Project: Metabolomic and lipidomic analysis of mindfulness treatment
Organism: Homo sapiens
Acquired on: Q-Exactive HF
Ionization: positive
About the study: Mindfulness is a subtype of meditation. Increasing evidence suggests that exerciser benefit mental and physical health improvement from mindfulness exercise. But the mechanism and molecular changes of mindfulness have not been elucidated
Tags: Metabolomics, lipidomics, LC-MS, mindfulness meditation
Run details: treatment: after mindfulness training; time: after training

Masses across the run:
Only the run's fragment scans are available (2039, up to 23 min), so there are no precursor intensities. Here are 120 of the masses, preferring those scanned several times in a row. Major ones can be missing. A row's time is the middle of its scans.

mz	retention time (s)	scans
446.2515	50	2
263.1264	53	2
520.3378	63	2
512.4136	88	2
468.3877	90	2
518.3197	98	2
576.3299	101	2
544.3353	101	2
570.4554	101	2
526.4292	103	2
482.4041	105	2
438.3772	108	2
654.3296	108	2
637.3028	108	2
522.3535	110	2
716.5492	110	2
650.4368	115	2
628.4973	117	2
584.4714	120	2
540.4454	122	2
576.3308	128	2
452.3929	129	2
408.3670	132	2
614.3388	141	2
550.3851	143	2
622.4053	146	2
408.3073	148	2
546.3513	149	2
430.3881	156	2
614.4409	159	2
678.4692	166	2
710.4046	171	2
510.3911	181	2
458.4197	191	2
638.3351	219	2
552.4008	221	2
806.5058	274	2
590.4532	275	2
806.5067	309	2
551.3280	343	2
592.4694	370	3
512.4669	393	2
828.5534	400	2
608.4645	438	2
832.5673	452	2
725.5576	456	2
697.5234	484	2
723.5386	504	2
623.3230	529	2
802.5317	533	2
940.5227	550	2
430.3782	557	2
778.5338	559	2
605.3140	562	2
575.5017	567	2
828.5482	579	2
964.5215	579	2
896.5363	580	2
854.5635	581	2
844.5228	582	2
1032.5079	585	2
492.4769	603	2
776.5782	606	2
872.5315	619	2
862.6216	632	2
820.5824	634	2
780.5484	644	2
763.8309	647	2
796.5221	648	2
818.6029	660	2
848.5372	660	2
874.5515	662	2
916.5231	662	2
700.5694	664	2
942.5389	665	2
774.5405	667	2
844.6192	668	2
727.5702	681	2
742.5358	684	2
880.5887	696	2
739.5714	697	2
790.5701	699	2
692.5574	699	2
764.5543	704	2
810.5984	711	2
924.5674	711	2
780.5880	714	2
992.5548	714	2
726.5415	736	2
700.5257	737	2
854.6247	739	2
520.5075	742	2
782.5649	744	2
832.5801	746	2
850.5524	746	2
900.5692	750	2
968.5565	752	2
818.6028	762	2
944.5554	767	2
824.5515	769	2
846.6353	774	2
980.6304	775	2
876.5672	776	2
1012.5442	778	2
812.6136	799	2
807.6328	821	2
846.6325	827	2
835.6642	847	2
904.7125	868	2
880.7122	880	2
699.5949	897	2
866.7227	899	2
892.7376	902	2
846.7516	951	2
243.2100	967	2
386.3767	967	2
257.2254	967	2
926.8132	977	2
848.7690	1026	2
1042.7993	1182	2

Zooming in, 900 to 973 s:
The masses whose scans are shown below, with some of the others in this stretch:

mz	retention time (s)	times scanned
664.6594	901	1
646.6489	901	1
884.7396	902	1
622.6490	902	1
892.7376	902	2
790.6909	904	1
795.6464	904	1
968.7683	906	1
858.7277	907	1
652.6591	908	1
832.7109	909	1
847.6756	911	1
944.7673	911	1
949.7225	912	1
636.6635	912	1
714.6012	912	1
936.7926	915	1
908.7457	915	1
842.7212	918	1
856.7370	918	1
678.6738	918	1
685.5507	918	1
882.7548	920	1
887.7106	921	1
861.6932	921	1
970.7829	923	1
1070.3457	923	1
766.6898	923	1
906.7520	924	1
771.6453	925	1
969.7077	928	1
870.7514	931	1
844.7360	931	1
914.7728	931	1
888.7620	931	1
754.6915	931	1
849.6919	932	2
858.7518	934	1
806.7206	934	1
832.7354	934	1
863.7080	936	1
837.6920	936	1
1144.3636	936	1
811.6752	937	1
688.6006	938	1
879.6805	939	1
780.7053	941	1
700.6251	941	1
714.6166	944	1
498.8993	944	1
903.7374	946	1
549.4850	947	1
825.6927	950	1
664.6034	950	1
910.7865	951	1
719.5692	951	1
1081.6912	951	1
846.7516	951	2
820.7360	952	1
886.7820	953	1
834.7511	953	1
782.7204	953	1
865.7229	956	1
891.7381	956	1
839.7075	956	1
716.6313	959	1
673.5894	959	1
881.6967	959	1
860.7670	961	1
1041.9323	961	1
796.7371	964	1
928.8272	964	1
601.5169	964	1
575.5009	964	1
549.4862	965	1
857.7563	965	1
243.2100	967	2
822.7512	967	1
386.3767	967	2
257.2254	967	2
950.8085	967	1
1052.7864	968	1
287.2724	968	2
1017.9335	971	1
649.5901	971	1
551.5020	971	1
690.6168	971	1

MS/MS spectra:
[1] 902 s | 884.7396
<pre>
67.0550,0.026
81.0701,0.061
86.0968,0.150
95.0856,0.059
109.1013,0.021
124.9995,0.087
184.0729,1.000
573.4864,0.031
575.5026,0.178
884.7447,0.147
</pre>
[M+H]+ of PC O-44:2, C52H102NO7P (rule-based lipid annotation).

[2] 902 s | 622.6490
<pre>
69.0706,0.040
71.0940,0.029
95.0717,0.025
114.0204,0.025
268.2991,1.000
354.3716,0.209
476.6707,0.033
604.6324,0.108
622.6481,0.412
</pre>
Tentative formulas, best first: C41H84NO2+, score 0.73. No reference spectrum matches.

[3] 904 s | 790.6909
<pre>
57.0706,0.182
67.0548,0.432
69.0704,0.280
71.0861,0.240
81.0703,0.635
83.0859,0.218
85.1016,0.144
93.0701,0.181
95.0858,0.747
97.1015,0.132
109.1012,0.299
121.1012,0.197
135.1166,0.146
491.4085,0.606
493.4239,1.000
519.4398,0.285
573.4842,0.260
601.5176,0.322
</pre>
triacylglycerol; TG 46:3; C49H88O6; [M+NH4]+.

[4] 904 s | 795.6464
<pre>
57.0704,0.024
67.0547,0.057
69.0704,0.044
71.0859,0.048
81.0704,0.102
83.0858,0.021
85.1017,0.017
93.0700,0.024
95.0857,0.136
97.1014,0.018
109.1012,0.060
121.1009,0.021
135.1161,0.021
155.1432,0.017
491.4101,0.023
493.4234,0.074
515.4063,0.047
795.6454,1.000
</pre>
Elutes with scan 3, and together they fit one molecule, C49H88O6, as [M+NH4]+ there and [M+Na]+ here. So this ion is probably C49H88NaO6+.

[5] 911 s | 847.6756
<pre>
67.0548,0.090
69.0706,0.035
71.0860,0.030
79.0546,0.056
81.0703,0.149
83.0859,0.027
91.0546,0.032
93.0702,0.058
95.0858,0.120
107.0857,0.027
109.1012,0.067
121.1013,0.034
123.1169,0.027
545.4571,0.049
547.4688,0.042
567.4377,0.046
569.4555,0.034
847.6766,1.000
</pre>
Best ion formula, uncertain: C53H92NaO6+.

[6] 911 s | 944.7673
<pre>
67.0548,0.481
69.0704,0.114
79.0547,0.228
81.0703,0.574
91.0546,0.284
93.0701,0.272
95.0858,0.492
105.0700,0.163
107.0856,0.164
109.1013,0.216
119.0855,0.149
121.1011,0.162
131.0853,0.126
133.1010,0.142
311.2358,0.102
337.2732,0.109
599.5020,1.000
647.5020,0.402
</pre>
Peaks explained: 599.5020 C39H67O4+, 95.0858 C7H11+, 81.0703 C6H9+, 67.0548 C5H7+. Level 3: TG 58:10 | C61H98O6 | [M+NH4]+. Sum composition; the individual chains are not resolved.

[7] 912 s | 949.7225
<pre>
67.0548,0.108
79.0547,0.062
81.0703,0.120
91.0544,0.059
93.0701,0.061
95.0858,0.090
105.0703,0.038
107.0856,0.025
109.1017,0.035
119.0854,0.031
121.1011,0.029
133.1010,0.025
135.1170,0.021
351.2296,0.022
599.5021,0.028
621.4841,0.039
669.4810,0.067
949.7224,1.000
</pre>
Elutes with scan 6, and together they fit one molecule, C61H98O6, as [M+NH4]+ there and [M+Na]+ here. That would make the ion C61H98NaO6+.

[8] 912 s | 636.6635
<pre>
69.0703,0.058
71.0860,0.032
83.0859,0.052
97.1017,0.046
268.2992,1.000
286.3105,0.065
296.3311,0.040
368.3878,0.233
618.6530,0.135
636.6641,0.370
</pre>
[M+H]+ of C42H85NO2; a weak lead is N-[(2S,3R)-3-hydroxyoctadecan-2-yl]tetracosanamide, CCCCCCCCCCCCCCCCCCCCCCCC(=O)NC(C)C(O)CCCCCCCCCCCCCCC or something close to it. (p = 0.59)

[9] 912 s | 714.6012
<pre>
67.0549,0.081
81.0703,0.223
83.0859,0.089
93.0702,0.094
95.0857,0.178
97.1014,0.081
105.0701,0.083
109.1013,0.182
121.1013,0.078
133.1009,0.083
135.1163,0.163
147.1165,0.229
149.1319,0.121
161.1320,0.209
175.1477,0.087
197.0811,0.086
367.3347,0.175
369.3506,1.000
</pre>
Best ion formula, uncertain: C45H80NO5+. A better scan would help confirm this. (p = 0.77)

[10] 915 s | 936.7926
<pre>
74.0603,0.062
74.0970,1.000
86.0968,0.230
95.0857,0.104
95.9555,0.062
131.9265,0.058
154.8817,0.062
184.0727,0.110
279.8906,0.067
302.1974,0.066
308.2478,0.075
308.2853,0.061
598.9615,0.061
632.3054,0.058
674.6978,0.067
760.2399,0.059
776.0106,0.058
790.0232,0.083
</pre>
Fragments with one fitting formula: 95.0857 C7H11+, 86.0968 C5H12N+, 74.0970 C4H12N+, 74.0603 C3H8NO+. No confident formula. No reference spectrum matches.

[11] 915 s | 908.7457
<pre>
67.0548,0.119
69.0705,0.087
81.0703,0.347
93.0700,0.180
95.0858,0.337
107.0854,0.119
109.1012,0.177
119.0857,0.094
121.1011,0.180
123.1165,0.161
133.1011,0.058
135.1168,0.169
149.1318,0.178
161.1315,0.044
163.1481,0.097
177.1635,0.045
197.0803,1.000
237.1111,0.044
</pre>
Fragments with one fitting formula: 121.1011 C9H13+, 109.1012 C8H13+, 95.0858 C7H11+, 93.0700 C7H9+, 81.0703 C6H9+. No confident formula. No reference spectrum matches.

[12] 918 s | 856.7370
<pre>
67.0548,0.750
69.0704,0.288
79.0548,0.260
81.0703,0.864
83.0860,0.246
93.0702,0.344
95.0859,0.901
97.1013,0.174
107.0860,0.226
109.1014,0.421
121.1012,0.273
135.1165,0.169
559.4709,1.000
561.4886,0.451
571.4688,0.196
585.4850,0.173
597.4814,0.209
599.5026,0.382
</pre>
Lipid: TG 51:5 (C54H94O6, [M+NH4]+).

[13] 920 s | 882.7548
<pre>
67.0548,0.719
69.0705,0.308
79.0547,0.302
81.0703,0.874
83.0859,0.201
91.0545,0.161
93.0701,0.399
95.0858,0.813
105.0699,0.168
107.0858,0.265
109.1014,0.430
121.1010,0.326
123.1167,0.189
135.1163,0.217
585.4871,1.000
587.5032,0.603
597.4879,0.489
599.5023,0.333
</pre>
Fragments: 585.4871 C38H65O4+, 95.0858 C7H11+, 81.0703 C6H9+, 67.0548 C5H7+. triacylglycerol; TG 53:6; C56H96O6; [M+NH4]+.

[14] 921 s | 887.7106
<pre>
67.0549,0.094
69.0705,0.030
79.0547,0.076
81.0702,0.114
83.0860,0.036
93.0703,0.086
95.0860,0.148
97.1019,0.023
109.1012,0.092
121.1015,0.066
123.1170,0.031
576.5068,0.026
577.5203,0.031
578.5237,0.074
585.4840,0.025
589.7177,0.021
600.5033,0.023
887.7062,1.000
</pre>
Comes out with scan 13, and together they fit one molecule, C56H96O6, as [M+NH4]+ there and [M+Na]+ here. So this ion is probably C56H96NaO6+.

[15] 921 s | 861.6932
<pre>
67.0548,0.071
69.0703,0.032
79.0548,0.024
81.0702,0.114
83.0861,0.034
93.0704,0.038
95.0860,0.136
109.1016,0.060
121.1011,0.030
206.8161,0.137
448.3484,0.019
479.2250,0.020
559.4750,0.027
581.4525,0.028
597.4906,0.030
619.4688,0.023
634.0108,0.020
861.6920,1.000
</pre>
Elutes with scan 12, and the two masses fit one molecule, C54H94O6, as [M+NH4]+ there and [M+Na]+ here. That would make the ion C54H94NaO6+.

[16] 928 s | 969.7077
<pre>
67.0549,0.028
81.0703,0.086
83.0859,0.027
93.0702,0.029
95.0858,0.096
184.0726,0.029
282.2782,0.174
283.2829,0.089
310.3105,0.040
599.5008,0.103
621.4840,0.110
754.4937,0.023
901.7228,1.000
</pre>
Fragments with one fitting formula: 95.0858 C7H11+, 81.0703 C6H9+. No confident formula. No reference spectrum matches.

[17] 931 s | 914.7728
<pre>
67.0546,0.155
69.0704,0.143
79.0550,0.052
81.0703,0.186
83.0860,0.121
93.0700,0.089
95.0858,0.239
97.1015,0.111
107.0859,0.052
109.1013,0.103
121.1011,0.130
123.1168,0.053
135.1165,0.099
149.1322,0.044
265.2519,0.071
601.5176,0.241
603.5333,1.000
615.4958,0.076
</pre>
Best ion formula, uncertain: C57H104NO7+.

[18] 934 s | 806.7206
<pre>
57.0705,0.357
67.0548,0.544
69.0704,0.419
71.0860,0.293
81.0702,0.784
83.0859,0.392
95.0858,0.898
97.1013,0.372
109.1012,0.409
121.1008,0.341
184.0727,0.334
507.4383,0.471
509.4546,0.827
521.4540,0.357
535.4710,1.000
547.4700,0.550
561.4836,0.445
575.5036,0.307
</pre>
Fragment formulas: 547.4700 C35H63O4+, 535.4710 C34H63O4+, 509.4546 C32H61O4+, 95.0858 C7H11+, 81.0702 C6H9+, 67.0548 C5H7+. [M+NH4]+ of TG 47:2, C50H92O6 (rule-based lipid annotation).

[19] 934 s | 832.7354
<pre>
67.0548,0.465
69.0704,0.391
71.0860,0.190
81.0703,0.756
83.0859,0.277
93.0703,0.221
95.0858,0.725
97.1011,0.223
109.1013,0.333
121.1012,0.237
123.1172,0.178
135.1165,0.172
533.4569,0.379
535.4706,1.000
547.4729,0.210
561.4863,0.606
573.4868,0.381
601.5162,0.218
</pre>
Lipid: TG 49:3 (C52H94O6, [M+NH4]+).

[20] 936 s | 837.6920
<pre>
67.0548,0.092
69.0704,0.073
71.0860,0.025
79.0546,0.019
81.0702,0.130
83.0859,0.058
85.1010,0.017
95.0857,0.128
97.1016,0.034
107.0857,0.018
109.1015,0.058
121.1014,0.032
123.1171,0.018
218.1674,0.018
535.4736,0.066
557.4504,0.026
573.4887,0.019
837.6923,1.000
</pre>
Comes out with scan 19, and the two masses fit one molecule, C52H94O6, as [M+NH4]+ there and [M+Na]+ here. The ion is then C52H94NaO6+.

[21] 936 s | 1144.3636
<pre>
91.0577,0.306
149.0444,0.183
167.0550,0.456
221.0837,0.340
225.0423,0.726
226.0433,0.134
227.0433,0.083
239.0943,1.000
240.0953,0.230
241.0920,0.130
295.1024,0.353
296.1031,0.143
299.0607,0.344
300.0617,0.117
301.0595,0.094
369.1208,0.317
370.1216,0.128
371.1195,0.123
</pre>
Likely siloxane background ion. (p = 0.95)

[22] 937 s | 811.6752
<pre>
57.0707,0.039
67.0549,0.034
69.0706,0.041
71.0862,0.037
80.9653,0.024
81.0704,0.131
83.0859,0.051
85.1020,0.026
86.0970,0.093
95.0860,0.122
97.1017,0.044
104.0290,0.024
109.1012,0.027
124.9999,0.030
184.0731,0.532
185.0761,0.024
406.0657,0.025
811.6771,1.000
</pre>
Appears at about the same time as scan 18, and the two masses fit one molecule, C50H92O6, as [M+NH4]+ there and [M+Na]+ here. Without that clue: Fragments with one fitting formula: 97.1017 C7H13+, 95.0860 C7H11+, 86.0970 C5H12N+, 83.0859 C6H11+, 81.0704 C6H9+. No confident formula. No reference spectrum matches.

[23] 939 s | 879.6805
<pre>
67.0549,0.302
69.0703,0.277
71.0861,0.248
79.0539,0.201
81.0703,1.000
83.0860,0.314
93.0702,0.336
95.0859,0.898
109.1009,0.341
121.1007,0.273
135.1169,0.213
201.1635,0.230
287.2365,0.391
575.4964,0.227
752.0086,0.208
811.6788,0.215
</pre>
Best ion formula, uncertain: C54H96KO6+.

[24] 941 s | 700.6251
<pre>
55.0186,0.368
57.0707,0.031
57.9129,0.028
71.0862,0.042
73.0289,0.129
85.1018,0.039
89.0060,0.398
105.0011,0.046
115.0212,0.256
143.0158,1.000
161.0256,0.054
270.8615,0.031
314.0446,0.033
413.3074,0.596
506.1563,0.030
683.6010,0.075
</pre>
Fragments with one fitting formula: 73.0289 C3H5O2+, 55.0186 C3H3O+. Tentative formulas, best first: C42H86NO4S+, score 0.13. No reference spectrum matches.

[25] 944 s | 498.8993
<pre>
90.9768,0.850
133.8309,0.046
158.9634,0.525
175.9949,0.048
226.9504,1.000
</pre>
Likely salt cluster ion. (p = 0.96)

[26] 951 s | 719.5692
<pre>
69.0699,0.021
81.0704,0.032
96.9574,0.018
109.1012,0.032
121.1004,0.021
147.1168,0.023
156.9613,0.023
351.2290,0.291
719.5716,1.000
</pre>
A weak lead: CE 22:6, C49H76O2, [M+Na]+. A better scan would help confirm this. (p = 0.60)

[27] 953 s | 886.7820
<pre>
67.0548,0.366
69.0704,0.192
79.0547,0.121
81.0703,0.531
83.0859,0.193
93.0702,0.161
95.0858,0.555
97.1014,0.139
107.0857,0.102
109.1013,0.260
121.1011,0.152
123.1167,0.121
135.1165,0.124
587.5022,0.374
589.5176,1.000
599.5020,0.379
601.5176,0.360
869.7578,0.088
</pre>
[M+NH4]+ of TG 53:4, C56H100O6 (rule-based lipid annotation).

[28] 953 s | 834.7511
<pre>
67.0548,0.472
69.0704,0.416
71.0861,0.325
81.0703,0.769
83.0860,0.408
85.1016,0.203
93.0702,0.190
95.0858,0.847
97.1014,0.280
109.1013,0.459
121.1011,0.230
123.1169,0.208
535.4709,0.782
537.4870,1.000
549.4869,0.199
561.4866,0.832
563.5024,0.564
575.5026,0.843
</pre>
Lipid: TG 49:2 (C52H96O6, [M+NH4]+). Only the total of carbons and double bonds is known.

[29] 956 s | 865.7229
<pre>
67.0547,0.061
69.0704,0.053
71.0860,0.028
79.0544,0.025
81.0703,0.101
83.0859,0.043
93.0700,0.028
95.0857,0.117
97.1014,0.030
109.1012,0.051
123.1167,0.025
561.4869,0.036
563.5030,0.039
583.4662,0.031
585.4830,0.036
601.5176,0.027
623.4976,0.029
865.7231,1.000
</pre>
Assigned ions: 95.0857 C7H11+, 81.0703 C6H9+, 67.0547 C5H7+. Likely formula C54H98O6 ([M+Na]+, ion C54H98NaO6+). (p = 0.92) Likely class: Glycerolipids.

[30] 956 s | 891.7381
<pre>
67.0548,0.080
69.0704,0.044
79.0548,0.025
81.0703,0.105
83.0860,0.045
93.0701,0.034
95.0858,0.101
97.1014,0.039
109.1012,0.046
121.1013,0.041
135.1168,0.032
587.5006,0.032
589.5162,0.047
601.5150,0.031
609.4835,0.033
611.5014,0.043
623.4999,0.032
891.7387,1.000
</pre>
Elutes with scan 27, and the two masses fit one molecule, C56H100O6, as [M+NH4]+ there and [M+Na]+ here. That would make the ion C56H100NaO6+.

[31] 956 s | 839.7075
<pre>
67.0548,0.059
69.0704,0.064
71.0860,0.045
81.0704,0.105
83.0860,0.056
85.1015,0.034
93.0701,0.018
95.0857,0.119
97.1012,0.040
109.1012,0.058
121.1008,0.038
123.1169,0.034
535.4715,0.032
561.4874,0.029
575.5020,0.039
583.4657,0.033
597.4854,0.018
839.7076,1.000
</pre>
Appears at about the same time as scan 28, and the two masses fit one molecule, C52H96O6, as [M+NH4]+ there and [M+Na]+ here. So this ion is probably C52H96NaO6+.

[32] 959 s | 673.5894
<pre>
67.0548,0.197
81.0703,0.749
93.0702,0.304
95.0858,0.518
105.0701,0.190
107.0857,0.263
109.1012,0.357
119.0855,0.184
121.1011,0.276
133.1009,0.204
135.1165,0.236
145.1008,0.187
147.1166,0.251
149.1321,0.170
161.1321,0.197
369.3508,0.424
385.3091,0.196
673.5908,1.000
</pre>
Fragments: 369.3508 C27H45+, 95.0858 C7H11+, 81.0703 C6H9+. Probably CE 20:4, C47H76O2, as [M+H]+. (p = 0.84)

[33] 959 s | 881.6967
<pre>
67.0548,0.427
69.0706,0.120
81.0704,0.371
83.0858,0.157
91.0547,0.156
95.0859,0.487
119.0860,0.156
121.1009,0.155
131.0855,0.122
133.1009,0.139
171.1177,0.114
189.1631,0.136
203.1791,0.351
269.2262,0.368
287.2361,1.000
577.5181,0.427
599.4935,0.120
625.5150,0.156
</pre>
Appears at about the same time as scan 29, and the two masses fit one molecule, C54H98O6, as [M+Na]+ there and [M+K]+ here. The ion is then C54H98KO6+.

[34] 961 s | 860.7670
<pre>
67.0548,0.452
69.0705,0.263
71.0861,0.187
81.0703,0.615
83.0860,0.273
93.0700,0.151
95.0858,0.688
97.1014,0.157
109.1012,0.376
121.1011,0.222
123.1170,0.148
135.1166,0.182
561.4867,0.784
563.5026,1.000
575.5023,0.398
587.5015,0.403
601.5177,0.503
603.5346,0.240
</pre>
Appears at about the same time as scan 29, and the two masses fit one molecule, C54H98O6, as [M+Na]+ there and [M+NH4]+ here. Lipid: TG 51:3 (C54H98O6, [M+NH4]+). Only the total of carbons and double bonds is known.

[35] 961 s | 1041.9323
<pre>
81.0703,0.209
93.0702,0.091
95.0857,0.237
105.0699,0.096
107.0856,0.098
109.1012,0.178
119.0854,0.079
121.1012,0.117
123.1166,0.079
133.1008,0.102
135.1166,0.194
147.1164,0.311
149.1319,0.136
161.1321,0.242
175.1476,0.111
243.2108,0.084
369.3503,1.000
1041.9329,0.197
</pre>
Fragments with one fitting formula: 161.1321 C12H17+, 147.1164 C11H15+, 135.1166 C10H15+, 95.0857 C7H11+, 81.0703 C6H9+. No confident formula. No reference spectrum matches.

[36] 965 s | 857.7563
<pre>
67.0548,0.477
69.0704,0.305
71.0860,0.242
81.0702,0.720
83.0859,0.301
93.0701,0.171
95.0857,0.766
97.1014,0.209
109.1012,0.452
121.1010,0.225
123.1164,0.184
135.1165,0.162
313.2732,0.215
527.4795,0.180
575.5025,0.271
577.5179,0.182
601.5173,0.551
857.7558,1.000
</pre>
Likely formula C55H100O6 ([M+H]+, ion C55H101O6+). (p = 0.84)

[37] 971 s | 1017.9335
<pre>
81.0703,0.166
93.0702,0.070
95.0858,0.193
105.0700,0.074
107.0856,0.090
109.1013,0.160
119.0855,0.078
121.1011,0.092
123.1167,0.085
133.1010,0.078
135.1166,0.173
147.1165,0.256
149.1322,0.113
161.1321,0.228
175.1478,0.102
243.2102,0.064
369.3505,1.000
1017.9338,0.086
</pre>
Fragments with one fitting formula: 161.1321 C12H17+, 147.1165 C11H15+, 135.1166 C10H15+, 95.0858 C7H11+, 81.0703 C6H9+. No confident formula. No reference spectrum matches.

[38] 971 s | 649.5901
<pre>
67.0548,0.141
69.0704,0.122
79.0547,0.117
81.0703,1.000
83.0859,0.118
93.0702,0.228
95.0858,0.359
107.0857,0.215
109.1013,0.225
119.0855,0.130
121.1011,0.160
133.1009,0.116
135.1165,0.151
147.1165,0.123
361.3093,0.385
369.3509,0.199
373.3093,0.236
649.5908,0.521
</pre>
A weak lead: CE 18:2, C45H76O2, [M+H]+. (p = 0.54)

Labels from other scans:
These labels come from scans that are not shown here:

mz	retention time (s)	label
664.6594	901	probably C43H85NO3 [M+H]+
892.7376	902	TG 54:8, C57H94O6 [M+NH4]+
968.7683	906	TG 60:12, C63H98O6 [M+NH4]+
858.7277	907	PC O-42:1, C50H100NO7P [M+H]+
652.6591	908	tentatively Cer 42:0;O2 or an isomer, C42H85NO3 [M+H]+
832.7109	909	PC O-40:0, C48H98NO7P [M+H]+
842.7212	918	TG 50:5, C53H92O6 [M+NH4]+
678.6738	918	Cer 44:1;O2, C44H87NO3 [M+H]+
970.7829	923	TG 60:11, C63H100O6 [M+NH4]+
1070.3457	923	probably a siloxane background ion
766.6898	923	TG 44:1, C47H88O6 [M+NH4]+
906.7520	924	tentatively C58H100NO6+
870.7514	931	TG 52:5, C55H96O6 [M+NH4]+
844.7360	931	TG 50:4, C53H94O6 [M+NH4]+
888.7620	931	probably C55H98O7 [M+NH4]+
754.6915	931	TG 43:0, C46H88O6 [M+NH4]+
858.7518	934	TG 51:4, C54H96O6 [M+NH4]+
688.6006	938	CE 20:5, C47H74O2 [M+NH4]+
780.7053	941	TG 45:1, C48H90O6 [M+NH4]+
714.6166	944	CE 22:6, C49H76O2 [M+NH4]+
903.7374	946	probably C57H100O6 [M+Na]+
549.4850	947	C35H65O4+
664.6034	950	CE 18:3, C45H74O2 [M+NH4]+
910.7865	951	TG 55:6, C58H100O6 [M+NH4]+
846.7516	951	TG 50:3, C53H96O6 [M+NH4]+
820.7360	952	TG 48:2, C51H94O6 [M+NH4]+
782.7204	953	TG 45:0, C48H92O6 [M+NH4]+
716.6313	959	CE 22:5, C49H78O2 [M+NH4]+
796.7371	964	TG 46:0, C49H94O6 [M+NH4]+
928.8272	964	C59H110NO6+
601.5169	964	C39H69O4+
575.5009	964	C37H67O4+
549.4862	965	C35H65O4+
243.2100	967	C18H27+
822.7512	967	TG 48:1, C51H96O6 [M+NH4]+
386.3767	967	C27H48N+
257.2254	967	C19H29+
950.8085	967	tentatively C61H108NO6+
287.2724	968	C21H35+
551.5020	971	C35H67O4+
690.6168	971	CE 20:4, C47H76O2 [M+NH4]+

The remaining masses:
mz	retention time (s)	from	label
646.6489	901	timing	probably [M+H-H2O]+ of the molecule that gives 664.6594 (C43H85NO3)
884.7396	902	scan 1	PC O-44:2, C52H102NO7P [M+H]+
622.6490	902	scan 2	unlabelled
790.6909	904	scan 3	TG 46:3, C49H88O6 [M+NH4]+
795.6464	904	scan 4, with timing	probably [M+Na]+ of the molecule that gives 790.6909 (TG 46:3)
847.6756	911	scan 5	tentatively C53H92NaO6+
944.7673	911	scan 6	TG 58:10, C61H98O6 [M+NH4]+
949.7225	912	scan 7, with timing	probably [M+Na]+ of the molecule that gives 944.7673 (TG 58:10)
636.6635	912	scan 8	tentatively N-[(2S,3R)-3-hydroxyoctadecan-2-yl]tetracosanamide or an isomer, C42H85NO2 [M+H]+
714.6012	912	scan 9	tentatively C45H80NO5+
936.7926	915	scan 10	unlabelled
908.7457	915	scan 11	unlabelled
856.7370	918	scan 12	TG 51:5, C54H94O6 [M+NH4]+
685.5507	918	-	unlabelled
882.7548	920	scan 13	TG 53:6, C56H96O6 [M+NH4]+
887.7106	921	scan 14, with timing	probably [M+Na]+ of the molecule that gives 882.7548 (TG 53:6)
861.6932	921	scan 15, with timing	probably [M+Na]+ of the molecule that gives 856.7370 (TG 51:5)
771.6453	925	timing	probably [M+Na]+ of the molecule that gives 766.6898 (TG 44:1)
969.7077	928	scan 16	unlabelled
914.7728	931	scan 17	tentatively C57H104NO7+
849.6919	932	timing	probably [M+Na]+ of the molecule that gives 844.7360 (TG 50:4)
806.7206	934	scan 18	TG 47:2, C50H92O6 [M+NH4]+
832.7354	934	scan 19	TG 49:3, C52H94O6 [M+NH4]+
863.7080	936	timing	probably [M+Na]+ of the molecule that gives 858.7518 (TG 51:4)
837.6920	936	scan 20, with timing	probably [M+Na]+ of the molecule that gives 832.7354 (TG 49:3)
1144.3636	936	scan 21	probably a siloxane background ion
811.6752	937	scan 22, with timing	probably [M+Na]+ of the molecule that gives 806.7206 (TG 47:2)
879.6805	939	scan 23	tentatively C54H96KO6+
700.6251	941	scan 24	unlabelled
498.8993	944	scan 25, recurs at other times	probably a salt cluster ion (perhaps background, or a peak's tail)
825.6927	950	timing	probably [M+Na]+ of the molecule that gives 820.7360 (TG 48:2)
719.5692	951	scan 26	tentatively CE 22:6, C49H76O2 [M+Na]+
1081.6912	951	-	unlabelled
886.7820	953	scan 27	TG 53:4, C56H100O6 [M+NH4]+
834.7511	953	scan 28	TG 49:2, C52H96O6 [M+NH4]+
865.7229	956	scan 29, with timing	probably [M+Na]+ of the molecule that gives 860.7670 (TG 51:3)
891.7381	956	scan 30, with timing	probably [M+Na]+ of the molecule that gives 886.7820 (TG 53:4)
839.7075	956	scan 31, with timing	probably [M+Na]+ of the molecule that gives 834.7511 (TG 49:2)
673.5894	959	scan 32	likely CE 20:4, C47H76O2 [M+H]+
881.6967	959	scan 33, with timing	probably [M+K]+ of the molecule that gives 860.7670 (TG 51:3)
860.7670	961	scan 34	TG 51:3, C54H98O6 [M+NH4]+
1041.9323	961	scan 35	unlabelled
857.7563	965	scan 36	probably C55H100O6 [M+H]+
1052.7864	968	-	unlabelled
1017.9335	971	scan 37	unlabelled
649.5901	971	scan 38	tentatively CE 18:2, C45H76O2 [M+H]+

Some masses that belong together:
- At 901 s, 2 masses probably come from one molecule, C43H85NO3: 664.6594 [M+H]+ and 646.6489 [M+H-H2O]+.
- At 904 s, 2 masses probably come from one molecule, TG 46:3 (C49H88O6): 790.6909 [M+NH4]+ and 795.6464 [M+Na]+.
- At 911 s, 2 masses probably come from one molecule, TG 58:10 (C61H98O6): 944.7673 [M+NH4]+ and 949.7225 [M+Na]+.
- At 918 s, 2 masses probably come from one molecule, TG 51:5 (C54H94O6): 856.7370 [M+NH4]+ and 861.6932 [M+Na]+.
- At 920 s, 2 masses probably come from one molecule, TG 53:6 (C56H96O6): 882.7548 [M+NH4]+ and 887.7106 [M+Na]+.
- At 923 s, 2 masses probably come from one molecule, TG 44:1 (C47H88O6): 766.6898 [M+NH4]+ and 771.6453 [M+Na]+.
- At 931 s, 2 masses probably come from one molecule, TG 50:4 (C53H94O6): 844.7360 [M+NH4]+ and 849.6919 [M+Na]+.
- At 934 s, 2 masses probably come from one molecule, TG 51:4 (C54H96O6): 858.7518 [M+NH4]+ and 863.7080 [M+Na]+.
- At 934 s, 2 masses probably come from one molecule, TG 47:2 (C50H92O6): 806.7206 [M+NH4]+ and 811.6752 [M+Na]+.
- At 934 s, 2 masses probably come from one molecule, TG 49:3 (C52H94O6): 832.7354 [M+NH4]+ and 837.6920 [M+Na]+.
- At 952 s, 2 masses probably come from one molecule, TG 48:2 (C51H94O6): 820.7360 [M+NH4]+ and 825.6927 [M+Na]+.
- At 953 s, 2 masses probably come from one molecule, TG 53:4 (C56H100O6): 886.7820 [M+NH4]+ and 891.7381 [M+Na]+.
- At 953 s, 2 masses probably come from one molecule, TG 49:2 (C52H96O6): 834.7511 [M+NH4]+ and 839.7075 [M+Na]+.
- At 961 s, 3 masses probably come from one molecule, TG 51:3 (C54H98O6): 860.7670 [M+NH4]+, 865.7229 [M+Na]+ and 881.6967 [M+K]+.